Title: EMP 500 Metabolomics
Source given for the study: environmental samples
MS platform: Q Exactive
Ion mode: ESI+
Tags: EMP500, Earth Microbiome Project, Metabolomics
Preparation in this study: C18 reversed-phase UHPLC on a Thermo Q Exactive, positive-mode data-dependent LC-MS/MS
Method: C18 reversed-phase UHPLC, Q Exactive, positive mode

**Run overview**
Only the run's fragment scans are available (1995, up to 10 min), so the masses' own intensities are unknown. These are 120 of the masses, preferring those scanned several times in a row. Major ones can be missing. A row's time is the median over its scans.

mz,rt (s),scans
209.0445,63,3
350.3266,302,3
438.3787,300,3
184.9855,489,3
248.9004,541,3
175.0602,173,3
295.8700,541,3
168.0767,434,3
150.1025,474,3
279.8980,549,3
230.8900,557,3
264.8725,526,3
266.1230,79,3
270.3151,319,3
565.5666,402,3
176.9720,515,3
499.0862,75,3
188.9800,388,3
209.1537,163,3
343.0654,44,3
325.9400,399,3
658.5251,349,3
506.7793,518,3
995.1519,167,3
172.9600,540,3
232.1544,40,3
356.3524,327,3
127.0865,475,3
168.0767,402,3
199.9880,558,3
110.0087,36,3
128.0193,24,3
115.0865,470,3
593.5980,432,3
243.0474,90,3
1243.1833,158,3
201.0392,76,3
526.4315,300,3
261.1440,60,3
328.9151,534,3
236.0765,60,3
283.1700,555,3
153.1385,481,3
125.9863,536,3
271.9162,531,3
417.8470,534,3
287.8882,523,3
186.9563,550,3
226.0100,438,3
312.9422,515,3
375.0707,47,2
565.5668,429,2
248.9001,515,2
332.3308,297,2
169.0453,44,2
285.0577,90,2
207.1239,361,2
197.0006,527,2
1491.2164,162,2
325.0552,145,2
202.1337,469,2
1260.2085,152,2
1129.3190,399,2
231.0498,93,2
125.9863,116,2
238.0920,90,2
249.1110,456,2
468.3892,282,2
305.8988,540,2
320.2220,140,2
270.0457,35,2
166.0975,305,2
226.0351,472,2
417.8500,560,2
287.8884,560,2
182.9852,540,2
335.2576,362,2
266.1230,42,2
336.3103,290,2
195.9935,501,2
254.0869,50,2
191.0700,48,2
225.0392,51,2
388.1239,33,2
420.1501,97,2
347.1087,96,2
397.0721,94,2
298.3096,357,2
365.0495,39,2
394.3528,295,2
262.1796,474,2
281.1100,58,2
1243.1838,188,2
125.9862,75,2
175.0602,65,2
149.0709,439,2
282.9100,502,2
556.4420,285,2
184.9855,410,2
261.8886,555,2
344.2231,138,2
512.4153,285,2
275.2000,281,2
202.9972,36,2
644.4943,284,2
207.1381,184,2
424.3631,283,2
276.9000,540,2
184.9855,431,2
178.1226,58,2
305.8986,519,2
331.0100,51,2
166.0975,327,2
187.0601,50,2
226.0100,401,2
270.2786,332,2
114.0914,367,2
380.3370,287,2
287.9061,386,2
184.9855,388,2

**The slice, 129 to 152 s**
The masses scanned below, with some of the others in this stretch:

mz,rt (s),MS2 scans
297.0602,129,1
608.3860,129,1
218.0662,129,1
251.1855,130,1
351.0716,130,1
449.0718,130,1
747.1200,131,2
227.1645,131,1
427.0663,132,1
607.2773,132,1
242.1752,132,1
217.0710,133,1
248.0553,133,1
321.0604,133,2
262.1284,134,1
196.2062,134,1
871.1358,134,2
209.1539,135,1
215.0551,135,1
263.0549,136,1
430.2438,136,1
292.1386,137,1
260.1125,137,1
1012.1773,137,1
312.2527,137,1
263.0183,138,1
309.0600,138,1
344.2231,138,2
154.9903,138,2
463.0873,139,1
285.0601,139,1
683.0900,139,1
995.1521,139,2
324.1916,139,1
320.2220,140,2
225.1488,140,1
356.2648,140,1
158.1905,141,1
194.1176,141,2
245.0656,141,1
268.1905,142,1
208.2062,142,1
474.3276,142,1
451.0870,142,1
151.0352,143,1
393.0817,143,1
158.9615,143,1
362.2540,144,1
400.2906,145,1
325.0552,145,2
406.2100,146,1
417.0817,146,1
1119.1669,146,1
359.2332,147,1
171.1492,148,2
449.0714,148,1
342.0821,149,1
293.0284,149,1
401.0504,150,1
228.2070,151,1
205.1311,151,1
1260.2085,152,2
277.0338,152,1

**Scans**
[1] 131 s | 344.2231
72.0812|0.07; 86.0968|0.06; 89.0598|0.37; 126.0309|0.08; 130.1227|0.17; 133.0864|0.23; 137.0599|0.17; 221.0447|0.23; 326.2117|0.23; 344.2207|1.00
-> Neutral losses: H2O to 326.2117. Fragments with one fitting formula: 133.0864 C6H13O3+, 89.0598 C4H9O2+, 86.0968 C5H12N+, 72.0812 C4H10N+. No formula scored well. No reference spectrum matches.

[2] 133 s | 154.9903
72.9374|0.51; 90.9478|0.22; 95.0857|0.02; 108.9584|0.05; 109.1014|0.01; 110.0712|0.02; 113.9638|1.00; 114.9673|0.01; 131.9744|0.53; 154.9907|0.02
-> Likely inorganic or metal-containing ion.

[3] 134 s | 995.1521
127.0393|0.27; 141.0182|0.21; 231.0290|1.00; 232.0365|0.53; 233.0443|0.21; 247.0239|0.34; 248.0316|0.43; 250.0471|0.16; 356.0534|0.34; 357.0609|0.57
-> Best ion formula, uncertain: C48H35O24+.
Peaks:
- 357.0609 C18H13O8+
- 356.0534 C18H12O8+•
- 250.0471 C12H10O6+•
- 248.0316 C12H8O6+•
- 247.0239 C12H7O6+
- 233.0443 C12H9O5+
- 232.0365 C12H8O5+•
- 231.0290 C12H7O5+
- 141.0182 C6H5O4+
- 127.0393 C6H7O3+

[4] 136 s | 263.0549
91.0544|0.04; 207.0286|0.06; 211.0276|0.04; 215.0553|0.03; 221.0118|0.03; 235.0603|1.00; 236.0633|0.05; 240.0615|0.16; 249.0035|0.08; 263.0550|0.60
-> Neutral losses: CO to 235.0603. Candidate ion formulas, none certain: C13H11O6+ 0.93. Top candidate: [M+H]+ of C13H10O6. Under C13H11O6+: peaks explained: 235.0603 C12H11O5+, 207.0286 C10H7O5+, 91.0544 C7H7+. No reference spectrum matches.

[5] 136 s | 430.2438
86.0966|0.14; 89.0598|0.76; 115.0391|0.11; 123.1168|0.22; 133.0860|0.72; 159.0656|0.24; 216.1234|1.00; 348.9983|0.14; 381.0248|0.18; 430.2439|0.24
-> [M+H]+ of C21H35NO8; best candidate, uncertain: COC(=O)CCC(=O)OCCN1C(C)(C)CC(OC(=O)CCC(=O)OC)CC1(C)C.
Peaks:
- 430.2439 C21H36NO8+ (precursor)
- 216.1234 C10H18NO4+
- 159.0656 C7H11O4+
- 133.0860 C6H13O3+
- 123.1168 C9H15+
- 115.0391 C5H7O3+
- 89.0598 C4H9O2+
- 86.0966 C5H12N+
Candidates for C21H35NO8 [M+H]+, with the chance of each:
- 0.62 COC(=O)CCC(=O)OCCN1C(C)(C)CC(OC(=O)CCC(=O)OC)CC1(C)C
- 0.38 something else

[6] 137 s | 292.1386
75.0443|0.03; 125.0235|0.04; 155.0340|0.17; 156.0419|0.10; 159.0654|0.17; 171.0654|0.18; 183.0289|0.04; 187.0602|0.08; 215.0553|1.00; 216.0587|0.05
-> Likely formula C12H18O7 ([M+NH4]+, ion C12H22NO7+).
Peaks:
- 215.0553 C9H11O6+
- 187.0602 C8H11O5+
- 171.0654 C8H11O4+
- 159.0654 C7H11O4+
- 155.0340 C7H7O4+

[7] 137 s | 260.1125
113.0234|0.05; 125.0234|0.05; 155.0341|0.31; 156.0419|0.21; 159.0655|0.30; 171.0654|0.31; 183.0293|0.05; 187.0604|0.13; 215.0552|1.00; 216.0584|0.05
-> Best ion formula, uncertain: C11H18NO6+.
Peaks:
- 215.0552 C9H11O6+ (loss of C2H7N)
- 187.0604 C8H11O5+ (loss of C3H7NO)
- 183.0293 C8H7O5+
- 171.0654 C8H11O4+ (loss of C3H7NO2)
- 159.0655 C7H11O4+
- 156.0419 C7H8O4+•
- 155.0341 C7H7O4+
- 125.0234 C6H5O3+
- 113.0234 C5H5O3+

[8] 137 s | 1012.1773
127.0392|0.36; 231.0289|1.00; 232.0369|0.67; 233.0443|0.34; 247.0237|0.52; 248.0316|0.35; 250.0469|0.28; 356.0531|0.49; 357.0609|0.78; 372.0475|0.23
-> Likely formula C48H34O24 ([M+NH4]+, ion C48H38NO24+).
Peaks:
- 372.0475 C18H12O9+•
- 357.0609 C18H13O8+
- 356.0531 C18H12O8+•
- 250.0469 C12H10O6+•
- 248.0316 C12H8O6+•
- 247.0237 C12H7O6+
- 233.0443 C12H9O5+
- 232.0369 C12H8O5+•
- 231.0289 C12H7O5+
- 127.0392 C6H7O3+
Candidates for C48H34O24 [M+NH4]+, with the chance of each:
- 0.07 Octaphlorethol A, Oc1cc(O)cc(Oc2c(O)cc(Oc3c(O)cc(Oc4c(O)cc(Oc5cc(O)c(Oc6cc(O)c(Oc7cc(O)c(Oc8c(O)cc(O)cc8O)c(O)c7)c(O)c6)c(O)c5)cc4O)cc3O)cc2O)c1
- 0.03 Oc1cc(O)cc(Oc2c(Oc3c(O)cc(Oc4c(O)cc(O)cc4O)c(-c4c(O)cc(O)cc4O)c3O)cc(O)cc2Oc2c(O)cc(Oc3c(O)cc(O)cc3O)c(-c3c(O)cc(O)cc3O)c2O)c1
- 0.90 something else

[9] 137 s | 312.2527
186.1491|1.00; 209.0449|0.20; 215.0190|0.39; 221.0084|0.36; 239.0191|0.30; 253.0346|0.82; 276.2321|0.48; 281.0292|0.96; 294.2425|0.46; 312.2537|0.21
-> Best ion formula, uncertain: C18H34NO3+. Some main peaks are unassigned, so the spectrum may be mixed.

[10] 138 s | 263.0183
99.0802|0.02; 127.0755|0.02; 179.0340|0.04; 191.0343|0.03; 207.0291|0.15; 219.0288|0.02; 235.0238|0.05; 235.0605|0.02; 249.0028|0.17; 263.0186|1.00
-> Best ion formula, uncertain: C12H7O7+.
Peaks:
- 263.0186 C12H7O7+ (precursor)
- 235.0238 C11H7O6+ (loss of CO)
- 219.0288 C11H7O5+ (loss of CO2)
- 207.0291 C10H7O5+ (loss of C2O2)
- 191.0343 C10H7O4+ (loss of C2O3)
- 179.0340 C9H7O4+ (loss of C3O3)

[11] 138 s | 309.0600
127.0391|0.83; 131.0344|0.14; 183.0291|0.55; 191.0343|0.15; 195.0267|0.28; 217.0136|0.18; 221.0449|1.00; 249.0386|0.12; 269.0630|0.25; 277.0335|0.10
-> Likely formula C14H12O8 ([M+H]+, ion C14H13O8+).
Peaks:
- 277.0335 C13H9O7+ (loss of CH4O)
- 249.0386 C12H9O6+ (loss of C2H4O2)
- 221.0449 C11H9O5+ (loss of C3H4O3)
- 191.0343 C10H7O4+
- 183.0291 C8H7O5+
- 131.0344 C5H7O4+
- 127.0391 C6H7O3+

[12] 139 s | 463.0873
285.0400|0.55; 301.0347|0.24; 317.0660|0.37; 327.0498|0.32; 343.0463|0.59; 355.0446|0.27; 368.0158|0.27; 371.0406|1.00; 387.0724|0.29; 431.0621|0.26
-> Neutral losses: CH4O to 431.0621, C6H10O5 to 301.0347. No formula scored well. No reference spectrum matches.

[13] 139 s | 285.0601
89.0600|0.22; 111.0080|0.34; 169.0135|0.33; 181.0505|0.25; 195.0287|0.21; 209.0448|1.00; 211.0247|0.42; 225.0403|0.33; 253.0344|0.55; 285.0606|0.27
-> Best ion formula, uncertain: C12H13O8+.
Peaks:
- 285.0606 C12H13O8+ (precursor)
- 253.0344 C11H9O7+ (loss of CH4O)
- 225.0403 C10H9O6+ (loss of C2H4O2)
- 211.0247 C9H7O6+ (loss of C3H6O2)
- 209.0448 C10H9O5+ (loss of C2H4O3)
- 195.0287 C9H7O5+ (loss of C3H6O3)
- 181.0505 C9H9O4+
- 169.0135 C7H5O5+
- 111.0080 C5H3O3+
- 89.0600 C4H9O2+

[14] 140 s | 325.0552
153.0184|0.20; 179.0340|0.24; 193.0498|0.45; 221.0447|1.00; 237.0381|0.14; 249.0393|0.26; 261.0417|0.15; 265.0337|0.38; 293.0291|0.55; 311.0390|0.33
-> Ion formula C14H13O9+; adduct and structure open.
Peaks:
- 311.0390 C13H11O9+ (loss of CH2)
- 293.0291 C13H9O8+ (loss of CH4O)
- 265.0337 C12H9O7+ (loss of C2H4O2)
- 249.0393 C12H9O6+ (loss of C2H4O3)
- 237.0381 C11H9O6+ (loss of C3H4O3)
- 221.0447 C11H9O5+
- 193.0498 C10H9O4+
- 179.0340 C9H7O4+
- 153.0184 C7H5O4+

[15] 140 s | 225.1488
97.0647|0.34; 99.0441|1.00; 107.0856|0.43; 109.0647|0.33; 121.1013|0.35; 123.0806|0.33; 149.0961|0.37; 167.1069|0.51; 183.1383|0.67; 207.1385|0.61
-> Ion formula C13H21O3+; adduct and structure open.
Peaks:
- 207.1385 C13H19O2+ (loss of H2O)
- 183.1383 C11H19O2+ (loss of C2H2O)
- 167.1069 C10H15O2+ (loss of C3H6O)
- 149.0961 C10H13O+ (loss of C3H8O2)
- 123.0806 C8H11O+
- 121.1013 C9H13+
- 109.0647 C7H9O+
- 107.0856 C8H11+
- 99.0441 C5H7O2+
- 97.0647 C6H9O+

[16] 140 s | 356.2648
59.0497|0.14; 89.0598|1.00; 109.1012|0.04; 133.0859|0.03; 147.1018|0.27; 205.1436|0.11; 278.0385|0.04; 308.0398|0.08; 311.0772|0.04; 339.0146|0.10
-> Likely formula C16H34O7 ([M+NH4]+, ion C16H38NO7+). Likely class: Organooxygen compounds.
Peaks:
- 147.1018 C7H15O3+
- 109.1012 C8H13+
- 89.0598 C4H9O2+
- 59.0497 C3H7O+
Candidates for C16H34O7 [M+NH4]+, with the chance of each:
- 0.11 CC(O)COC(C)COC(C)COC(C)COCCOCCO
- 0.04 CC(CO)OCC(C)OCC(C)OCC(C)OCCOCCO (in silico)
- 0.85 something else

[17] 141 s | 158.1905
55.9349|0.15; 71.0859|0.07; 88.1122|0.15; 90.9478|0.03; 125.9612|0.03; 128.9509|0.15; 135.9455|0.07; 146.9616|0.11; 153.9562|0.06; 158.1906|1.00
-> Ion formula C10H24N+; adduct and structure open.

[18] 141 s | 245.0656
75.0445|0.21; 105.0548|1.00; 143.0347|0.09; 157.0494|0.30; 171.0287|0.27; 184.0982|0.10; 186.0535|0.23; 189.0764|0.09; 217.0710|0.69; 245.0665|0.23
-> Ion formula C10H13O7+; adduct and structure open.
Peaks:
- 245.0665 C10H13O7+ (precursor)
- 217.0710 C9H13O6+ (loss of CO)
- 189.0764 C8H13O5+ (loss of C2O2)
- 186.0535 C8H10O5+•
- 171.0287 C7H7O5+ (loss of C3H6O2)
- 157.0494 C7H9O4+ (loss of C3H4O3)
- 143.0347 C6H7O4+
- 105.0548 C4H9O3+
- 75.0445 C3H7O2+

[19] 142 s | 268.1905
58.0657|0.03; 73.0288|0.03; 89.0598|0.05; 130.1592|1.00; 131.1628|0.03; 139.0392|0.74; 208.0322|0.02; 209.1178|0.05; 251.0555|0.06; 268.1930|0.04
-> Likely formula C15H25NO3 ([M+H]+, ion C15H26NO3+).
Peaks:
- 268.1930 C15H26NO3+ (precursor)
- 209.1178 C12H17O3+ (loss of C3H9N)
- 139.0392 C7H7O3+
- 130.1592 C8H20N+

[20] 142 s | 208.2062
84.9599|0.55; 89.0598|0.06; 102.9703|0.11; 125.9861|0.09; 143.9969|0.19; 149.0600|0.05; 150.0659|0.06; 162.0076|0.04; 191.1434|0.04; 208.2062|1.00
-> Best ion formula, uncertain: C14H26N+. The call may need more than this one scan.

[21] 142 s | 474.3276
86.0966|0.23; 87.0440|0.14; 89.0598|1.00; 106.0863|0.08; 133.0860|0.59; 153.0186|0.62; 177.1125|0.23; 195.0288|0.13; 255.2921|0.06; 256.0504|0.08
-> Ion formula C21H48NO10+; adduct and structure open.
Peaks:
- 177.1125 C8H17O4+
- 153.0186 C7H5O4+
- 133.0860 C6H13O3+
- 89.0598 C4H9O2+
- 87.0440 C4H7O2+

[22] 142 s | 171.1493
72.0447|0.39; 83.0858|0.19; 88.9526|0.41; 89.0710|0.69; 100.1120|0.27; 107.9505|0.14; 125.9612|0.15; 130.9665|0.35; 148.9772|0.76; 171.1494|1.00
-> Likely formula C9H18N2O ([M+H]+, ion C9H19N2O+).

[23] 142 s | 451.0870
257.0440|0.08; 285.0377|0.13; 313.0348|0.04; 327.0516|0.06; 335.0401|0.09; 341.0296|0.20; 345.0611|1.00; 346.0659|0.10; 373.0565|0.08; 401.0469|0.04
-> Likely formula C20H18O12 ([M+H]+, ion C20H19O12+).
Peaks:
- 373.0565 C18H13O9+ (loss of C2H6O3)
- 345.0611 C17H13O8+
- 341.0296 C17H9O8+
- 335.0401 C15H11O9+
- 327.0516 C17H11O7+
- 257.0440 C14H9O5+

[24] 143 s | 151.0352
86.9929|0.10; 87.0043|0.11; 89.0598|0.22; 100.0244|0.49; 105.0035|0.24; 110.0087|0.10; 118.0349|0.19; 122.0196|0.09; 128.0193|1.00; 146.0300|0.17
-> Likely magnesium adduct ion: MgC5H7N2O2+.

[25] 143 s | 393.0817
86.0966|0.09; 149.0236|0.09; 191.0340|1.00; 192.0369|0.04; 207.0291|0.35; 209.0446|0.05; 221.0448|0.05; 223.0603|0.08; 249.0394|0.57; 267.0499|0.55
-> Best ion formula, uncertain: C18H17O10+.
Peaks:
- 267.0499 C12H11O7+
- 249.0394 C12H9O6+
- 223.0603 C11H11O5+
- 221.0448 C11H9O5+
- 209.0446 C10H9O5+
- 207.0291 C10H7O5+
- 191.0340 C10H7O4+
- 149.0236 C8H5O3+

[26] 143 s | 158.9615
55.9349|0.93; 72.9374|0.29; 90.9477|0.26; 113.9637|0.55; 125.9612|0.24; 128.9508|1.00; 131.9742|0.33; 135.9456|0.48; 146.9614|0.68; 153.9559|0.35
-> Likely salt cluster ion.

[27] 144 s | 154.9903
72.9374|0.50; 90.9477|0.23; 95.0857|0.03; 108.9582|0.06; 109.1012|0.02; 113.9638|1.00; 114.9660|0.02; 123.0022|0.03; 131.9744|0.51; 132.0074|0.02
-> Likely inorganic or metal-containing ion.

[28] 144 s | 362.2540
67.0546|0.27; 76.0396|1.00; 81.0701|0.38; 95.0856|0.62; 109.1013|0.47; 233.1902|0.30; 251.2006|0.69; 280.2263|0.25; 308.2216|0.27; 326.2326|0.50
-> Likely formula C18H35NO6 ([M+H]+, ion C18H36NO6+).
Peaks:
- 326.2326 C18H32NO4+ (loss of 2 H2O)
- 308.2216 C18H30NO3+ (loss of 3 H2O)
- 280.2263 C17H30NO2+
- 251.2006 C16H27O2+
- 233.1902 C16H25O+
- 109.1013 C8H13+
- 95.0856 C7H11+
- 81.0701 C6H9+
- 76.0396 C2H6NO2+
- 67.0546 C5H7+
Candidates for C18H35NO6 [M+H]+, with the chance of each:
- 0.16 O=C(O)CNC(=O)CCCCCCCC(O)C(O)CCCCCCO (in silico)
- 0.84 something else

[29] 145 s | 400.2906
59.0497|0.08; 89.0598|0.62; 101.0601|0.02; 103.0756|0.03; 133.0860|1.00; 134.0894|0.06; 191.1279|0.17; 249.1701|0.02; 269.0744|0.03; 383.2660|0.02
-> Likely formula C18H38O8 ([M+NH4]+, ion C18H42NO8+).
Peaks:
- 191.1279 C9H19O4+
- 133.0860 C6H13O3+
- 89.0598 C4H9O2+
- 59.0497 C3H7O+
Candidates for C18H38O8 [M+NH4]+, with the chance of each:
- 0.07 CC(O)COC(C)COC(C)COC(C)COCCOCCOCCO (in silico)
- 0.06 CC(CO)OCC(C)OCC(C)OCC(C)OCCOCCOCCO (in silico)
- 0.87 something else

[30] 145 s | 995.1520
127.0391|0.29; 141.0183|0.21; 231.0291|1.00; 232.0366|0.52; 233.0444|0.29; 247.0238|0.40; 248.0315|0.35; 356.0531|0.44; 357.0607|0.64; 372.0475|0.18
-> Comes out with scan 8, and together they fit one molecule, C48H34O24, as [M+NH4]+ there and [M+H]+ here. So this ion is probably C48H35O24+.
Peaks:
- 372.0475 C18H12O9+•
- 357.0607 C18H13O8+
- 356.0531 C18H12O8+•
- 248.0315 C12H8O6+•
- 247.0238 C12H7O6+
- 233.0444 C12H9O5+
- 232.0366 C12H8O5+•
- 231.0291 C12H7O5+
- 141.0183 C6H5O4+
- 127.0391 C6H7O3+

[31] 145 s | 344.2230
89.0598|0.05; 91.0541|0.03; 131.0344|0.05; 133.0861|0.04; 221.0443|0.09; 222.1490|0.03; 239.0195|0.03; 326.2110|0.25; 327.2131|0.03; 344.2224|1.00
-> Best ion formula, uncertain: C21H30NO3+. This scan alone may not settle the call.
Peaks:
- 344.2224 C21H30NO3+ (precursor)
- 326.2110 C21H28NO2+ (loss of H2O)
- 222.1490 C13H20NO2+
- 91.0541 C7H7+

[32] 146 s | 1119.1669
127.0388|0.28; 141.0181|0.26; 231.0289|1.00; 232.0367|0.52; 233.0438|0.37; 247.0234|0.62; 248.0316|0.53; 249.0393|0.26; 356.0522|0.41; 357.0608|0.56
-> Ion formula C54H39O27+; adduct and structure open.
Peaks:
- 357.0608 C18H13O8+
- 356.0522 C18H12O8+•
- 249.0393 C12H9O6+
- 248.0316 C12H8O6+•
- 247.0234 C12H7O6+
- 233.0438 C12H9O5+
- 232.0367 C12H8O5+•
- 231.0289 C12H7O5+
- 141.0181 C6H5O4+
- 127.0388 C6H7O3+
Candidates for C54H38O27 [M+H]+, with the chance of each:
- 0.07 Oc1cc(O)cc(Oc2c(O)cc(O)cc2Oc2c(O)cc(Oc3c(O)cc(O)cc3Oc3c(O)cc(Oc4c(O)cc(O)cc4Oc4c(O)cc(Oc5c(O)cc(O)c(-c6cc(O)c(O)cc6O)c5O)cc4O)cc3O)cc2O)c1
- 0.05 Oc1cc(O)cc(Oc2c(O)cc(O)cc2Oc2c(O)cc(Oc3c(O)cc(O)cc3Oc3c(O)cc(Oc4c(O)cc(O)cc4Oc4c(O)cc(Oc5c(O)cc(O)c(-c6c(O)cc(O)cc6O)c5O)cc4O)cc3O)cc2O)c1
- 0.04 Oc1cc(O)cc(Oc2c(O)cc(Oc3c(O)cc(Oc4c(Oc5c(O)cc(O)c(-c6c(O)cc(O)cc6O)c5O)cc(O)cc4Oc4c(O)cc(O)c(-c5c(O)cc(O)cc5O)c4O)cc3O)c(-c3c(O)cc(O)cc3O)c2O)c1
- 0.84 something else

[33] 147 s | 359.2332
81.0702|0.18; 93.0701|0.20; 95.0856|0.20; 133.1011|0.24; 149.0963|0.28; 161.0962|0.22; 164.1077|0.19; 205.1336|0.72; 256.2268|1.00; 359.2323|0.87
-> Candidate ion formulas, none certain: C21H31N2O3+ 0.64. Top candidate: [M+H]+ of C21H30N2O3. Under C21H31N2O3+: assigned product ions: 205.1336 C12H17N2O+, 164.1077 C10H14NO+, 161.0962 C11H13O+, 149.0963 C10H13O+, 133.1011 C10H13+, 95.0856 C7H11+, 93.0701 C7H9+, 81.0702 C6H9+. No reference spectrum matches.

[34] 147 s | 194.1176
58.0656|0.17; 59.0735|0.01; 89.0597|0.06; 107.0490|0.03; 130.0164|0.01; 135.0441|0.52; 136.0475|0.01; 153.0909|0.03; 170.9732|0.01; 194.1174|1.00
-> Likely formula C11H16NO2 ([M]+, ion C11H16NO2+).
Peaks:
- 194.1174 C11H16NO2+ (precursor)
- 153.0909 C9H13O2+ (loss of C2H3N)
- 135.0441 C8H7O2+ (loss of C3H9N)
- 107.0490 C7H7O+ (loss of C4H9NO)
- 58.0656 C3H8N+
Candidates for C11H16NO2 [M]+, with the chance of each:
- 0.57 (4-carboxyphenyl)methyl-trimethylazanium, C[N+](C)(C)Cc1ccc(C(=O)O)cc1
- 0.06 (3-carboxyphenyl)methyl-trimethylazanium, C[N+](C)(C)Cc1cccc(C(=O)O)c1
- 0.37 something else

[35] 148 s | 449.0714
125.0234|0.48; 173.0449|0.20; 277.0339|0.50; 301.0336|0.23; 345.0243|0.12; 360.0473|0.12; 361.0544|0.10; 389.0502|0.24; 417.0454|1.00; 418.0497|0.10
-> Neutral losses: CH4O to 417.0454, C2H4O2 to 389.0502. No formula scored well. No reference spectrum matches.

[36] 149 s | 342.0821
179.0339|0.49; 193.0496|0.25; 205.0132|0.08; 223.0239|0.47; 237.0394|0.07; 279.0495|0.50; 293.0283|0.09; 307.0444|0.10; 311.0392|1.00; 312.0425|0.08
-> Ion formula C14H16NO9+; adduct and structure open.
Peaks:
- 311.0392 C13H11O9+ (loss of CH5N)
- 307.0444 C14H11O8+ (loss of H2O + NH3)
- 293.0283 C13H9O8+
- 279.0495 C13H11O7+ (loss of CH5NO2)
- 237.0394 C11H9O6+
- 223.0239 C10H7O6+
- 193.0496 C10H9O4+
- 179.0339 C9H7O4+

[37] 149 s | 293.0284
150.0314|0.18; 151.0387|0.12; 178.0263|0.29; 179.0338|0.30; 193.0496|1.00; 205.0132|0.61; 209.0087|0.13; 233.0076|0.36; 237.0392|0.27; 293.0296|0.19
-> Best ion formula, uncertain: C13H9O8+.
Peaks:
- 293.0296 C13H9O8+ (precursor)
- 237.0392 C11H9O6+ (loss of C2O2)
- 209.0087 C9H5O6+ (loss of C4H4O2)
- 193.0496 C10H9O4+ (loss of C3O4)
- 179.0338 C9H7O4+
- 178.0263 C9H6O4+•
- 150.0314 C8H6O3+•

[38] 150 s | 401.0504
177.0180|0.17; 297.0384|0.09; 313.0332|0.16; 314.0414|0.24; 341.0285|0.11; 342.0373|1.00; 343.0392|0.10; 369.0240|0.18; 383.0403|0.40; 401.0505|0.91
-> Likely formula C19H12O10 ([M+H]+, ion C19H13O10+).
Peaks:
- 401.0505 C19H13O10+ (precursor)
- 383.0403 C19H11O9+ (loss of H2O)
- 342.0373 C17H10O8+•
- 341.0285 C17H9O8+ (loss of C2H4O2)
- 314.0414 C16H10O7+•
- 313.0332 C16H9O7+ (loss of C3H4O3)
- 297.0384 C16H9O6+
- 177.0180 C9H5O4+
Candidates for C19H12O10 [M+H]+, with the chance of each:
- 0.21 Kynapcin-28, COC(=O)c1oc2cc(O)c(O)cc2c1-c1c(C(=O)O)oc2cc(O)c(O)cc12
- 0.79 something else

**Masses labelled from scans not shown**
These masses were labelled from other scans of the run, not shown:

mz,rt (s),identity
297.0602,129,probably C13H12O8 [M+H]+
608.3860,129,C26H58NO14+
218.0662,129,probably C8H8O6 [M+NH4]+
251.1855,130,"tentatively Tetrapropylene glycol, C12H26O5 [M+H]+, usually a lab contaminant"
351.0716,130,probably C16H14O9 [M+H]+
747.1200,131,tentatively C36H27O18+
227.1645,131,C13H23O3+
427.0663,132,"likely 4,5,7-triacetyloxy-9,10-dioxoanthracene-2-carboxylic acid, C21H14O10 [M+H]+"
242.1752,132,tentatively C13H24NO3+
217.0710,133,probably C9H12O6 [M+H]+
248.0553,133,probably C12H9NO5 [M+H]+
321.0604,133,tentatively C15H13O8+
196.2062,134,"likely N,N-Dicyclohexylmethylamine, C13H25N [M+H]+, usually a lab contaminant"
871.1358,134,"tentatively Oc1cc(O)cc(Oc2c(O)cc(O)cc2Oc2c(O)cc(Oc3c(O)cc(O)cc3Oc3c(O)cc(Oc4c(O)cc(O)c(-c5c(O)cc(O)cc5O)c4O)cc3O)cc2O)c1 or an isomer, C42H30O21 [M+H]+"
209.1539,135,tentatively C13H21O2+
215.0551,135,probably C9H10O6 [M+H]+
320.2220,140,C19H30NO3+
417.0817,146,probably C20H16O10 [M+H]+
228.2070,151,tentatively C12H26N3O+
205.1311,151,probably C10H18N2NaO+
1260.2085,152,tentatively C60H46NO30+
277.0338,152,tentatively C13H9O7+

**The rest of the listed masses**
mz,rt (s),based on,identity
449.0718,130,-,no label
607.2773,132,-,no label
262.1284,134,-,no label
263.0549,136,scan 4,no label
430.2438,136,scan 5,"tentatively COC(=O)CCC(=O)OCCN1C(C)(C)CC(OC(=O)CCC(=O)OC)CC1(C)C, C21H35NO8 [M+H]+, usually a lab contaminant"
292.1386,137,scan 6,probably C12H18O7 [M+NH4]+
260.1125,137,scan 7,tentatively C11H18NO6+
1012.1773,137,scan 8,probably C48H34O24 [M+NH4]+
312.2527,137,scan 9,tentatively C18H34NO3+ (the spectrum may be mixed)
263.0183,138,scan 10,tentatively C12H7O7+
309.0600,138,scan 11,probably C14H12O8 [M+H]+
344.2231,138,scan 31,tentatively C21H30NO3+
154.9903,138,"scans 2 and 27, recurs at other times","probably an inorganic or metal-containing ion (perhaps background, or a peak's tail)"
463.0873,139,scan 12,no label
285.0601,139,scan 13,tentatively C12H13O8+
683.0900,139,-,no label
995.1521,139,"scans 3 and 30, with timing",probably [M+H]+ of the molecule that gives 1012.1773 (C48H34O24)
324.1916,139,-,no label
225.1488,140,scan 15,C13H21O3+
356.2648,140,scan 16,probably C16H34O7 [M+NH4]+
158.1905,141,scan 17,probably C10H24N+
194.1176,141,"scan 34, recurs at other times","probably C11H16NO2 [M]+ (perhaps background, or a peak's tail)"
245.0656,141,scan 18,C10H13O7+
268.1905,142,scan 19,probably C15H25NO3 [M+H]+
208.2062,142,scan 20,tentatively C14H26N+
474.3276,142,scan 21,C21H48NO10+
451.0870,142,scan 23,probably C20H18O12 [M+H]+
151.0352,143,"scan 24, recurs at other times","probably a magnesium adduct ion (perhaps background, or a peak's tail)"
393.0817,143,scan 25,tentatively C18H17O10+
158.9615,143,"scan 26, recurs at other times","probably a salt cluster ion (perhaps background, or a peak's tail)"
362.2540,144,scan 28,probably C18H35NO6 [M+H]+
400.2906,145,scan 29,probably C18H38O8 [M+NH4]+
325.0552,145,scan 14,C14H13O9+
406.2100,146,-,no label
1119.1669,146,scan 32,C54H39O27+
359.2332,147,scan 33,no label
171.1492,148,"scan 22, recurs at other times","probably C9H18N2O [M+H]+ (perhaps background, or a peak's tail)"
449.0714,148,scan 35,no label
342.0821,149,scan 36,C14H16NO9+
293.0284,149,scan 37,tentatively C13H9O8+
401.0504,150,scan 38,probably C19H12O10 [M+H]+

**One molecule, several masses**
- At 137 s, 2 masses probably come from one molecule, C48H34O24: 1012.1773 [M+NH4]+ and 995.1521 [M+H]+.